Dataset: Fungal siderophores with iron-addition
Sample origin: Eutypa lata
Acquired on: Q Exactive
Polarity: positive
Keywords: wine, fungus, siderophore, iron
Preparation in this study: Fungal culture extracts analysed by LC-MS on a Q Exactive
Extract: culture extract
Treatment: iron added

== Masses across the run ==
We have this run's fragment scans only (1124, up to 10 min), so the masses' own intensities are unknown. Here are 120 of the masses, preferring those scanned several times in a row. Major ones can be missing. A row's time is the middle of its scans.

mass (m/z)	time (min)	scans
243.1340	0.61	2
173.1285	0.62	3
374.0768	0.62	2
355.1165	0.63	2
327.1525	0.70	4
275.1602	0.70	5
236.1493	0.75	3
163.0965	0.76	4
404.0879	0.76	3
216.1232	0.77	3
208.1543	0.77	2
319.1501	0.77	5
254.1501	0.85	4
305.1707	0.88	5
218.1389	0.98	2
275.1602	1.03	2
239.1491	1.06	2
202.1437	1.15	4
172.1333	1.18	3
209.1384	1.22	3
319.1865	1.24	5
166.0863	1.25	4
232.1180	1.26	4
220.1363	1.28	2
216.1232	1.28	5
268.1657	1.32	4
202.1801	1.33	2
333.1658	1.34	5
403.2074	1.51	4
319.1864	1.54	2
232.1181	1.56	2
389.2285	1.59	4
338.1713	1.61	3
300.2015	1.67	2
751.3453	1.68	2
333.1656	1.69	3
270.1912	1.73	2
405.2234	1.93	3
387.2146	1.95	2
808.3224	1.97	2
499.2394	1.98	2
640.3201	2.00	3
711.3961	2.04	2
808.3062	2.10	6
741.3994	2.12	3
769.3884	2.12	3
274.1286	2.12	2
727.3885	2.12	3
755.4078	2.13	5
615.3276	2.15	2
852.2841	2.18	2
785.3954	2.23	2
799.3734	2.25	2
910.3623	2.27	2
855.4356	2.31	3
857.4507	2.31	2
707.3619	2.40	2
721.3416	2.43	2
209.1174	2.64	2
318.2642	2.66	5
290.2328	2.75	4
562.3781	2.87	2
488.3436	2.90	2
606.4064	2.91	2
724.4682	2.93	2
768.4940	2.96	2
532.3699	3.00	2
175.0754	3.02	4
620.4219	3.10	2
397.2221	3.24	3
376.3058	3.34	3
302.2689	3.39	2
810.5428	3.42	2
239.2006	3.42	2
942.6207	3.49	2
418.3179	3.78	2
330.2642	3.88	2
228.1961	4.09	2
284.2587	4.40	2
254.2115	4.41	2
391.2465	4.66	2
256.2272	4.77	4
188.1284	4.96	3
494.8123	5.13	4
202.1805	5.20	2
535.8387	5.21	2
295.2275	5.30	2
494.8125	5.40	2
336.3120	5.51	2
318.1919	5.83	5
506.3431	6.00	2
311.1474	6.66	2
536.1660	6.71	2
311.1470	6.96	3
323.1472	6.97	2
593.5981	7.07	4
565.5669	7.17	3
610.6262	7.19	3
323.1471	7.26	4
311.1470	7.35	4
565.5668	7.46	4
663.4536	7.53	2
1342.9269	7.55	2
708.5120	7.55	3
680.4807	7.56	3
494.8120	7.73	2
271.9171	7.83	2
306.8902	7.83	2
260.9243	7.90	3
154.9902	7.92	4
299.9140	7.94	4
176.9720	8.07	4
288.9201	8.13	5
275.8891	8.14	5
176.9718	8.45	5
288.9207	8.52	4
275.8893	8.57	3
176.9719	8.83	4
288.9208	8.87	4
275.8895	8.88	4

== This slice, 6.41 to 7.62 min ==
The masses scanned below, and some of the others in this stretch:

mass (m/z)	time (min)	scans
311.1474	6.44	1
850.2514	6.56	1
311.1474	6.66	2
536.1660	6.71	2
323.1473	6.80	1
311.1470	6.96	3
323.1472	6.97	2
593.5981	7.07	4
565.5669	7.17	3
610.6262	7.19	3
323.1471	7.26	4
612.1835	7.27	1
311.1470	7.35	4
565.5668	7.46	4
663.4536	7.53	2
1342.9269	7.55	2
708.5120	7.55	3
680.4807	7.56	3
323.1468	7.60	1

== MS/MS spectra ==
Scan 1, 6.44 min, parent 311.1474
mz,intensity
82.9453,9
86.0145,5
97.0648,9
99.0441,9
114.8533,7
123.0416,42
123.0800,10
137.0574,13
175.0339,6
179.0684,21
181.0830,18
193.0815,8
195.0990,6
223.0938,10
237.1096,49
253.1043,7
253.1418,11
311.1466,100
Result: Likely formula C14H24O6 ([M+Na]+, ion C14H24NaO6+). (p = 0.84).
Annotated peaks:
  97.0648: C6H9O+
  99.0441: C5H7O2+
  123.0416: C5H8NaO2+
  123.0800: C8H11O+
  137.0574: C6H10NaO2+
  179.0684: C8H12NaO3+
  181.0830: C8H14NaO3+
  195.0990: C9H16NaO3+
  223.0938: C10H16NaO4+ loss of C4H8O2
  237.1096: C11H18NaO4+ loss of C3H6O2
  253.1043: C11H18NaO5+ loss of C3H6O
  253.1418: C12H22NaO4+ loss of C2H2O2
  311.1466: precursor

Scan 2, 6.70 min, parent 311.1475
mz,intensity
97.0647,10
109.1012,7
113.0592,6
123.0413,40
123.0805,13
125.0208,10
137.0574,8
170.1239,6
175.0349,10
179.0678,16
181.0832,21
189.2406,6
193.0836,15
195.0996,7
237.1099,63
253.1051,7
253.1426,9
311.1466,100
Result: Likely formula C14H24O6 ([M+Na]+, ion C14H24NaO6+). (p = 0.84).
Annotated peaks:
  97.0647: C6H9O+
  109.1012: C8H13+
  113.0592: C6H9O2+
  123.0413: C5H8NaO2+
  123.0805: C8H11O+
  125.0208: C4H6NaO3+
  137.0574: C6H10NaO2+
  179.0678: C8H12NaO3+
  181.0832: C8H14NaO3+
  193.0836: C9H14NaO3+
  195.0996: C9H16NaO3+
  237.1099: C11H18NaO4+ loss of C3H6O2
  253.1051: C11H18NaO5+ loss of C3H6O
  253.1426: C14H21O4+
  311.1466: precursor

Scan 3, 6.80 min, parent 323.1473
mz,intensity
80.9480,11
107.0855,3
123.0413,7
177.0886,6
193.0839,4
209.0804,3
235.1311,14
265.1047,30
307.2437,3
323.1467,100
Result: Likely formula C15H24O6 ([M+Na]+, ion C15H24NaO6+). (p = 0.95).
Annotated peaks:
  107.0855: C8H11+
  123.0413: C5H8NaO2+
  177.0886: C9H14NaO2+
  193.0839: C9H14NaO3+
  209.0804: C11H13O4+
  235.1311: C12H20NaO3+ loss of C3H4O3
  265.1047: C12H18NaO5+ loss of C3H6O
  323.1467: precursor

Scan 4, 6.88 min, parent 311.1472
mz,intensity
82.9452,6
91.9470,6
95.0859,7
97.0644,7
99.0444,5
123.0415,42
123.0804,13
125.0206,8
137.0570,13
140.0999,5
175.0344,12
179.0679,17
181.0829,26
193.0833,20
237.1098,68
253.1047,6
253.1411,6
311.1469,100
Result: Likely formula C14H24O6 ([M+Na]+, ion C14H24NaO6+). (p = 0.84).
Annotated peaks:
  95.0859: C7H11+
  97.0644: C6H9O+
  99.0444: C5H7O2+
  123.0415: C5H8NaO2+
  123.0804: C8H11O+
  125.0206: C4H6NaO3+
  137.0570: C6H10NaO2+
  179.0679: C8H12NaO3+
  181.0829: C8H14NaO3+
  193.0833: C9H14NaO3+
  237.1098: C11H18NaO4+ loss of C3H6O2
  253.1047: C11H18NaO5+ loss of C3H6O
  253.1411: C12H22NaO4+ loss of C2H2O2
  311.1469: precursor

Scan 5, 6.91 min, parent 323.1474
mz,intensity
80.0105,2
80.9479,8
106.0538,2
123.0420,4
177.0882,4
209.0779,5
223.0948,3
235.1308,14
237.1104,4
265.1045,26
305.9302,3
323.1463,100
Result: Likely formula C15H24O6 ([M+Na]+, ion C15H24NaO6+). (p = 0.95).
Annotated peaks:
  123.0420: C5H8NaO2+
  177.0882: C9H14NaO2+
  209.0779: C9H14NaO4+
  223.0948: C10H16NaO4+
  235.1308: C12H20NaO3+ loss of C3H4O3
  237.1104: C11H18NaO4+ loss of C4H6O2
  265.1045: C12H18NaO5+ loss of C3H6O
  323.1463: precursor

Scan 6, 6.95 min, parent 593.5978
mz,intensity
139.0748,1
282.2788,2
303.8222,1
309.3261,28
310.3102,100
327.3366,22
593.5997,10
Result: Tentatively CCCCCCCCCCCCCCCCCC(=O)NCCNC(=O)CCCCCCCCCCCCCCCCC or a related isomer (C38H76N2O2, [M+H]+). (p = 0.58). Likely class: Fatty Acyls.
Annotated peaks:
  309.3261: C20H41N2+
  310.3102: C20H40NO+
  327.3366: C20H43N2O+
  593.5997: precursor

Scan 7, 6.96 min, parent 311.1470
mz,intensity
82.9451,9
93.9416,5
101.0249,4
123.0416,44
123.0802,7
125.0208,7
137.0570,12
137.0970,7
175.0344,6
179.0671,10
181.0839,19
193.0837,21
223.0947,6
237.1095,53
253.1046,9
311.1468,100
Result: Likely formula C14H24O6 ([M+Na]+, ion C14H24NaO6+). (p = 0.84).
Annotated peaks:
  123.0416: C5H8NaO2+
  123.0802: C8H11O+
  125.0208: C4H6NaO3+
  137.0570: C6H10NaO2+
  137.0970: C9H13O+
  179.0671: C8H12NaO3+
  181.0839: C8H14NaO3+
  193.0837: C9H14NaO3+
  223.0947: C10H16NaO4+ loss of C4H8O2
  237.1095: C11H18NaO4+ loss of C3H6O2
  253.1046: C11H18NaO5+ loss of C3H6O
  311.1468: precursor

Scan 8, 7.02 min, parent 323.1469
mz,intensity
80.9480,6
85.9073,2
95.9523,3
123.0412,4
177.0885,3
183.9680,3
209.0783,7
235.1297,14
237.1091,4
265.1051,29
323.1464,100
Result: Likely formula C15H24O6 ([M+Na]+, ion C15H24NaO6+). (p = 0.95).
Annotated peaks:
  123.0412: C5H8NaO2+
  177.0885: C9H14NaO2+
  209.0783: C9H14NaO4+
  235.1297: C12H20NaO3+ loss of C3H4O3
  237.1091: C11H18NaO4+ loss of C4H6O2
  265.1051: C12H18NaO5+ loss of C3H6O
  323.1464: precursor

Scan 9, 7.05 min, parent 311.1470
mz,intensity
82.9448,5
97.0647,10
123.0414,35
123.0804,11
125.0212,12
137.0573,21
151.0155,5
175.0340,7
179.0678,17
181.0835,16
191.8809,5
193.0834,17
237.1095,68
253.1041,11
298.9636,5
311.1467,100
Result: Likely formula C14H24O6 ([M+Na]+, ion C14H24NaO6+). (p = 0.84).
Annotated peaks:
  97.0647: C6H9O+
  123.0414: C5H8NaO2+
  123.0804: C8H11O+
  125.0212: C4H6NaO3+
  137.0573: C6H10NaO2+
  179.0678: C8H12NaO3+
  181.0835: C8H14NaO3+
  193.0834: C9H14NaO3+
  237.1095: C11H18NaO4+ loss of C3H6O2
  253.1041: C11H18NaO5+ loss of C3H6O
  311.1467: precursor

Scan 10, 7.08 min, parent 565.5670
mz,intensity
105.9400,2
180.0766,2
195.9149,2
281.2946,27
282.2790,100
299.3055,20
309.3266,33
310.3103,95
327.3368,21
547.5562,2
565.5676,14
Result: Likely formula C36H72N2O2 ([M+H]+, ion C36H73N2O2+). (p = 0.99). Likely class: Fatty Acyls.
Annotated peaks:
  281.2946: C18H37N2+
  282.2790: C18H36NO+
  299.3055: C18H39N2O+
  309.3266: C20H41N2+
  310.3103: C20H40NO+
  327.3368: C20H43N2O+
  565.5676: precursor
Structure candidates for C36H72N2O2 [M+H]+, most likely first:
  N-[2-(hexadecanoylamino)ethyl]octadecanamide, CCCCCCCCCCCCCCCCCC(=O)NCCNC(=O)CCCCCCCCCCCCCCC 55%
  none of these 45%

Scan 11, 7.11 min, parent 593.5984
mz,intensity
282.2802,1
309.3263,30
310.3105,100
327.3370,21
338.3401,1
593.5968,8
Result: Tentatively CCCCCCCCCCCCCCCCCC(=O)NCCNC(=O)CCCCCCCCCCCCCCCCC or a related isomer (C38H76N2O2, [M+H]+). (p = 0.58). Likely class: Fatty Acyls.
Annotated peaks:
  309.3263: C20H41N2+
  310.3105: C20H40NO+
  327.3370: C20H43N2O+
  593.5968: precursor

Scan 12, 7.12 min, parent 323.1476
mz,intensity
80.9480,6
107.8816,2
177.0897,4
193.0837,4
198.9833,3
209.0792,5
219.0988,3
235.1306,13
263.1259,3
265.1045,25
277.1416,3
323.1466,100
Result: Likely formula C15H24O6 ([M+Na]+, ion C15H24NaO6+). (p = 0.95).
Annotated peaks:
  193.0837: C9H14NaO3+
  209.0792: C9H14NaO4+
  219.0988: C11H16NaO3+
  235.1306: C12H20NaO3+ loss of C3H4O3
  263.1259: C13H20NaO4+ loss of C2H4O2
  265.1045: C12H18NaO5+ loss of C3H6O
  277.1416: C14H22NaO4+ loss of CH2O2
  323.1466: precursor

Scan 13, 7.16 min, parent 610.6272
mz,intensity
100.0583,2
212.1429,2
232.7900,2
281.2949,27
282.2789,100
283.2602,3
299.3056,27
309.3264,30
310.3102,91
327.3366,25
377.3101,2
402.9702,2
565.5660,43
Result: Tentative composition C38H80N3O2+. Another ion of the same compound would help confirm this. (p = 0.60).
Annotated peaks:
  281.2949: C18H37N2+
  282.2789: C18H36NO+
  299.3056: C18H39N2O+
  309.3264: C20H41N2+
  310.3102: C20H40NO+
  327.3366: C20H43N2O+
  565.5660: C36H73N2O2+ loss of C2H7N

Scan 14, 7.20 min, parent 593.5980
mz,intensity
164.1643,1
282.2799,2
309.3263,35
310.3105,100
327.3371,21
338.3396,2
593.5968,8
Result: Tentatively CCCCCCCCCCCCCCCCCC(=O)NCCNC(=O)CCCCCCCCCCCCCCCCC or a related isomer (C38H76N2O2, [M+H]+). (p = 0.58). Likely class: Fatty Acyls.
Annotated peaks:
  309.3263: C20H41N2+
  310.3105: C20H40NO+
  327.3371: C20H43N2O+
  593.5968: precursor

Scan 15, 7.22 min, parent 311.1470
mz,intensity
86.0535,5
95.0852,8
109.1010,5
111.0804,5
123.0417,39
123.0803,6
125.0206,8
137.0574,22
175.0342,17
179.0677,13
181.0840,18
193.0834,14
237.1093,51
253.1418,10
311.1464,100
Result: Likely formula C14H24O6 ([M+Na]+, ion C14H24NaO6+). (p = 0.84).
Annotated peaks:
  95.0852: C7H11+
  109.1010: C8H13+
  111.0804: C7H11O+
  123.0417: C5H8NaO2+
  123.0803: C8H11O+
  125.0206: C4H6NaO3+
  137.0574: C6H10NaO2+
  179.0677: C8H12NaO3+
  181.0840: C8H14NaO3+
  193.0834: C9H14NaO3+
  237.1093: C11H18NaO4+ loss of C3H6O2
  253.1418: C12H22NaO4+ loss of C2H2O2
  311.1464: precursor

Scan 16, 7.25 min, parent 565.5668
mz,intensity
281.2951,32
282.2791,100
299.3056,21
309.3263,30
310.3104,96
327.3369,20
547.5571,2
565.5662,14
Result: Ion formula C36H73N2O2+; adduct and structure open. (p = 1.00). Likely class: Fatty Acyls.
Annotated peaks:
  281.2951: C18H37N2+
  282.2791: C18H36NO+
  299.3056: C18H39N2O+
  309.3263: C20H41N2+
  310.3104: C20H40NO+
  327.3369: C20H43N2O+
  565.5662: precursor

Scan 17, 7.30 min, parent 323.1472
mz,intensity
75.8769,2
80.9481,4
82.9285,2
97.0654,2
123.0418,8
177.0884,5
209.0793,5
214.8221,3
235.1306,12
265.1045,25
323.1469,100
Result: Likely formula C15H24O6 ([M+Na]+, ion C15H24NaO6+). (p = 0.96).
Annotated peaks:
  97.0654: C6H9O+
  123.0418: C5H8NaO2+
  177.0884: C9H14NaO2+
  209.0793: C9H14NaO4+
  235.1306: C12H20NaO3+ loss of C3H4O3
  265.1045: C12H18NaO5+ loss of C3H6O
  323.1469: precursor

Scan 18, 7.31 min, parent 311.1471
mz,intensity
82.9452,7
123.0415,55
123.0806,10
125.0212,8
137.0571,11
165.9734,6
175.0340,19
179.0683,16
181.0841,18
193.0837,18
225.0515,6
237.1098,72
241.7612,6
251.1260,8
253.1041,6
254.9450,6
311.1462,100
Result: Likely formula C14H24O6 ([M+Na]+, ion C14H24NaO6+). (p = 0.83).
Annotated peaks:
  123.0415: C5H8NaO2+
  123.0806: C8H11O+
  125.0212: C4H6NaO3+
  137.0571: C6H10NaO2+
  179.0683: C8H12NaO3+
  181.0841: C8H14NaO3+
  193.0837: C9H14NaO3+
  237.1098: C11H18NaO4+ loss of C3H6O2
  251.1260: C12H20NaO4+ loss of C2H4O2
  253.1041: C11H18NaO5+ loss of C3H6O
  311.1462: precursor

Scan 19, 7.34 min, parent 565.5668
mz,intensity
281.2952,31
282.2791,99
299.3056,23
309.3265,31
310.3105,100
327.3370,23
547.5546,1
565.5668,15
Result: Ion formula C36H73N2O2+; adduct and structure open. (p = 1.00). Likely class: Fatty Acyls.
Annotated peaks:
  281.2952: C18H37N2+
  282.2791: C18H36NO+
  299.3056: C18H39N2O+
  309.3265: C20H41N2+
  310.3105: C20H40NO+
  327.3370: C20H43N2O+
  565.5668: precursor

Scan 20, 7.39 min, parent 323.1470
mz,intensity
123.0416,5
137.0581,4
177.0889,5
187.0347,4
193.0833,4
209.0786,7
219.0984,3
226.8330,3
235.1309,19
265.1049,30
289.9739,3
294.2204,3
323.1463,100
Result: Likely formula C15H24O6 ([M+Na]+, ion C15H24NaO6+). (p = 0.96).
Annotated peaks:
  123.0416: C5H8NaO2+
  137.0581: C6H10NaO2+
  177.0889: C9H14NaO2+
  193.0833: C9H14NaO3+
  209.0786: C9H14NaO4+
  219.0984: C11H16NaO3+
  235.1309: C12H20NaO3+ loss of C3H4O3
  265.1049: C12H18NaO5+ loss of C3H6O
  323.1463: precursor

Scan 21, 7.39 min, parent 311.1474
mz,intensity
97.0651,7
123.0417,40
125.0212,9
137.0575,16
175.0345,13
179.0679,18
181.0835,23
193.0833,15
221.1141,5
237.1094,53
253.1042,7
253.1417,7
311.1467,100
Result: Likely formula C14H24O6 ([M+Na]+, ion C14H24NaO6+). (p = 0.85).
Annotated peaks:
  97.0651: C6H9O+
  123.0417: C5H8NaO2+
  125.0212: C4H6NaO3+
  137.0575: C6H10NaO2+
  179.0679: C8H12NaO3+
  181.0835: C8H14NaO3+
  193.0833: C9H14NaO3+
  221.1141: C11H18NaO3+ loss of C3H6O3
  237.1094: C11H18NaO4+ loss of C3H6O2
  253.1042: C11H18NaO5+ loss of C3H6O
  253.1417: C12H22NaO4+ loss of C2H2O2
  311.1467: precursor

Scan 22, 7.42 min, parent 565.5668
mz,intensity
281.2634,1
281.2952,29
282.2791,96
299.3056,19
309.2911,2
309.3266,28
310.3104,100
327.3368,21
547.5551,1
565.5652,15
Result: Ion formula C36H73N2O2+; adduct and structure open. (p = 1.00). Likely class: Fatty Acyls.
Annotated peaks:
  281.2952: C18H37N2+
  282.2791: C18H36NO+
  299.3056: C18H39N2O+
  309.3266: C20H41N2+
  310.3104: C20H40NO+
  327.3368: C20H43N2O+
  565.5652: precursor

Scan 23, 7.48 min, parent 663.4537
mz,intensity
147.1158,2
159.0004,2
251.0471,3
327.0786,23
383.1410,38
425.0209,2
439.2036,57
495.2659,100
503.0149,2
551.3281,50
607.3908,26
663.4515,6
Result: Level 2: Tris(2,4-di-tert-butylphenyl)phosphate | C42H63O4P | [M+H]+ | CC(C)(C)c1ccc(OP(=O)(Oc2ccc(C(C)(C)C)cc2C(C)(C)C)Oc2ccc(C(C)(C)C)cc2C(C)(C)C)c(C(C)(C)C)c1. Compound class: Organic phosphoric acids and derivatives.
Annotated peaks:
  383.1410: C22H24O4P+
  439.2036: C26H32O4P+
  495.2659: C30H40O4P+
  551.3281: C34H48O4P+
  607.3908: C38H56O4P+ loss of C4H8
  663.4515: precursor

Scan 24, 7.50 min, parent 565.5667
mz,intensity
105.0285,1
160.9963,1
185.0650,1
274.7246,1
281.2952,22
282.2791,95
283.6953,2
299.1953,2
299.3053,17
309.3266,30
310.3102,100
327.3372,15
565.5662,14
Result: Likely formula C36H72N2O2 ([M+H]+, ion C36H73N2O2+). (p = 0.99). Likely class: Fatty Acyls.
Annotated peaks:
  281.2952: C18H37N2+
  282.2791: C18H36NO+
  299.3053: C18H39N2O+
  309.3266: C20H41N2+
  310.3102: C20H40NO+
  327.3372: C20H43N2O+
  565.5662: precursor
Structure candidates for C36H72N2O2 [M+H]+, most likely first:
  N-[2-(hexadecanoylamino)ethyl]octadecanamide, CCCCCCCCCCCCCCCCCC(=O)NCCNC(=O)CCCCCCCCCCCCCCC 55%
  none of these 45%

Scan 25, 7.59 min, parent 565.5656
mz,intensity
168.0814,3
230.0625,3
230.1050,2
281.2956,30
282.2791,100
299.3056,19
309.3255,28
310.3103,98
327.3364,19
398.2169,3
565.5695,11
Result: Likely formula C36H72N2O2 ([M+H]+, ion C36H73N2O2+). (p = 0.99). Likely class: Fatty Acyls.
Annotated peaks:
  281.2956: C18H37N2+
  282.2791: C18H36NO+
  299.3056: C18H39N2O+
  309.3255: C20H41N2+
  310.3103: C20H40NO+
  327.3364: C20H43N2O+
  565.5695: precursor
Structure candidates for C36H72N2O2 [M+H]+, most likely first:
  N-[2-(hexadecanoylamino)ethyl]octadecanamide, CCCCCCCCCCCCCCCCCC(=O)NCCNC(=O)CCCCCCCCCCCCCCC 55%
  none of these 45%

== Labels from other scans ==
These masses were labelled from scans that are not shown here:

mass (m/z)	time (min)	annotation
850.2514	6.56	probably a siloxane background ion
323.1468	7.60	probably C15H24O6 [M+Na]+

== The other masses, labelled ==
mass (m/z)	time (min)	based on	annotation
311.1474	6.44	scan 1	probably C14H24O6 [M+Na]+
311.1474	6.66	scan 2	probably C14H24O6 [M+Na]+
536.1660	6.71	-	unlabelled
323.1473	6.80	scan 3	probably C15H24O6 [M+Na]+
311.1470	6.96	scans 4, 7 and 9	probably C14H24O6 [M+Na]+
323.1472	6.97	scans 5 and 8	probably C15H24O6 [M+Na]+
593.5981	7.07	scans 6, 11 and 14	tentatively CCCCCCCCCCCCCCCCCC(=O)NCCNC(=O)CCCCCCCCCCCCCCCCC or an isomer, C38H76N2O2 [M+H]+, usually a lab contaminant
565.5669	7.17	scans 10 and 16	probably C36H72N2O2 [M+H]+
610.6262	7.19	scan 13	tentatively C38H80N3O2+
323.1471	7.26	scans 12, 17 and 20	probably C15H24O6 [M+Na]+
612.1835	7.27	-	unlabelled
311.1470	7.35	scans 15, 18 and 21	probably C14H24O6 [M+Na]+
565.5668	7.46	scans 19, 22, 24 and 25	probably C36H72N2O2 [M+H]+
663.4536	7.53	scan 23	putatively Tris(2,4-di-tert-butylphenyl)phosphate, C42H63O4P [M+H]+, usually a lab contaminant
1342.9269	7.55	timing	probably [2M+NH4]+ of the molecule that gives 663.4536 (putatively Tris(2,4-di-tert-butylphenyl)phosphate), usually a lab contaminant
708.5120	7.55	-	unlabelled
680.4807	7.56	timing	probably [M+NH4]+ of the molecule that gives 663.4536 (putatively Tris(2,4-di-tert-butylphenyl)phosphate), usually a lab contaminant

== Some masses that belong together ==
- At 7.53 min, 3 masses probably come from one molecule, putatively Tris(2,4-di-tert-butylphenyl)phosphate (C42H63O4P), usually a lab contaminant: 663.4536 [M+H]+, 680.4807 [M+NH4]+ and 1342.9269 [2M+NH4]+.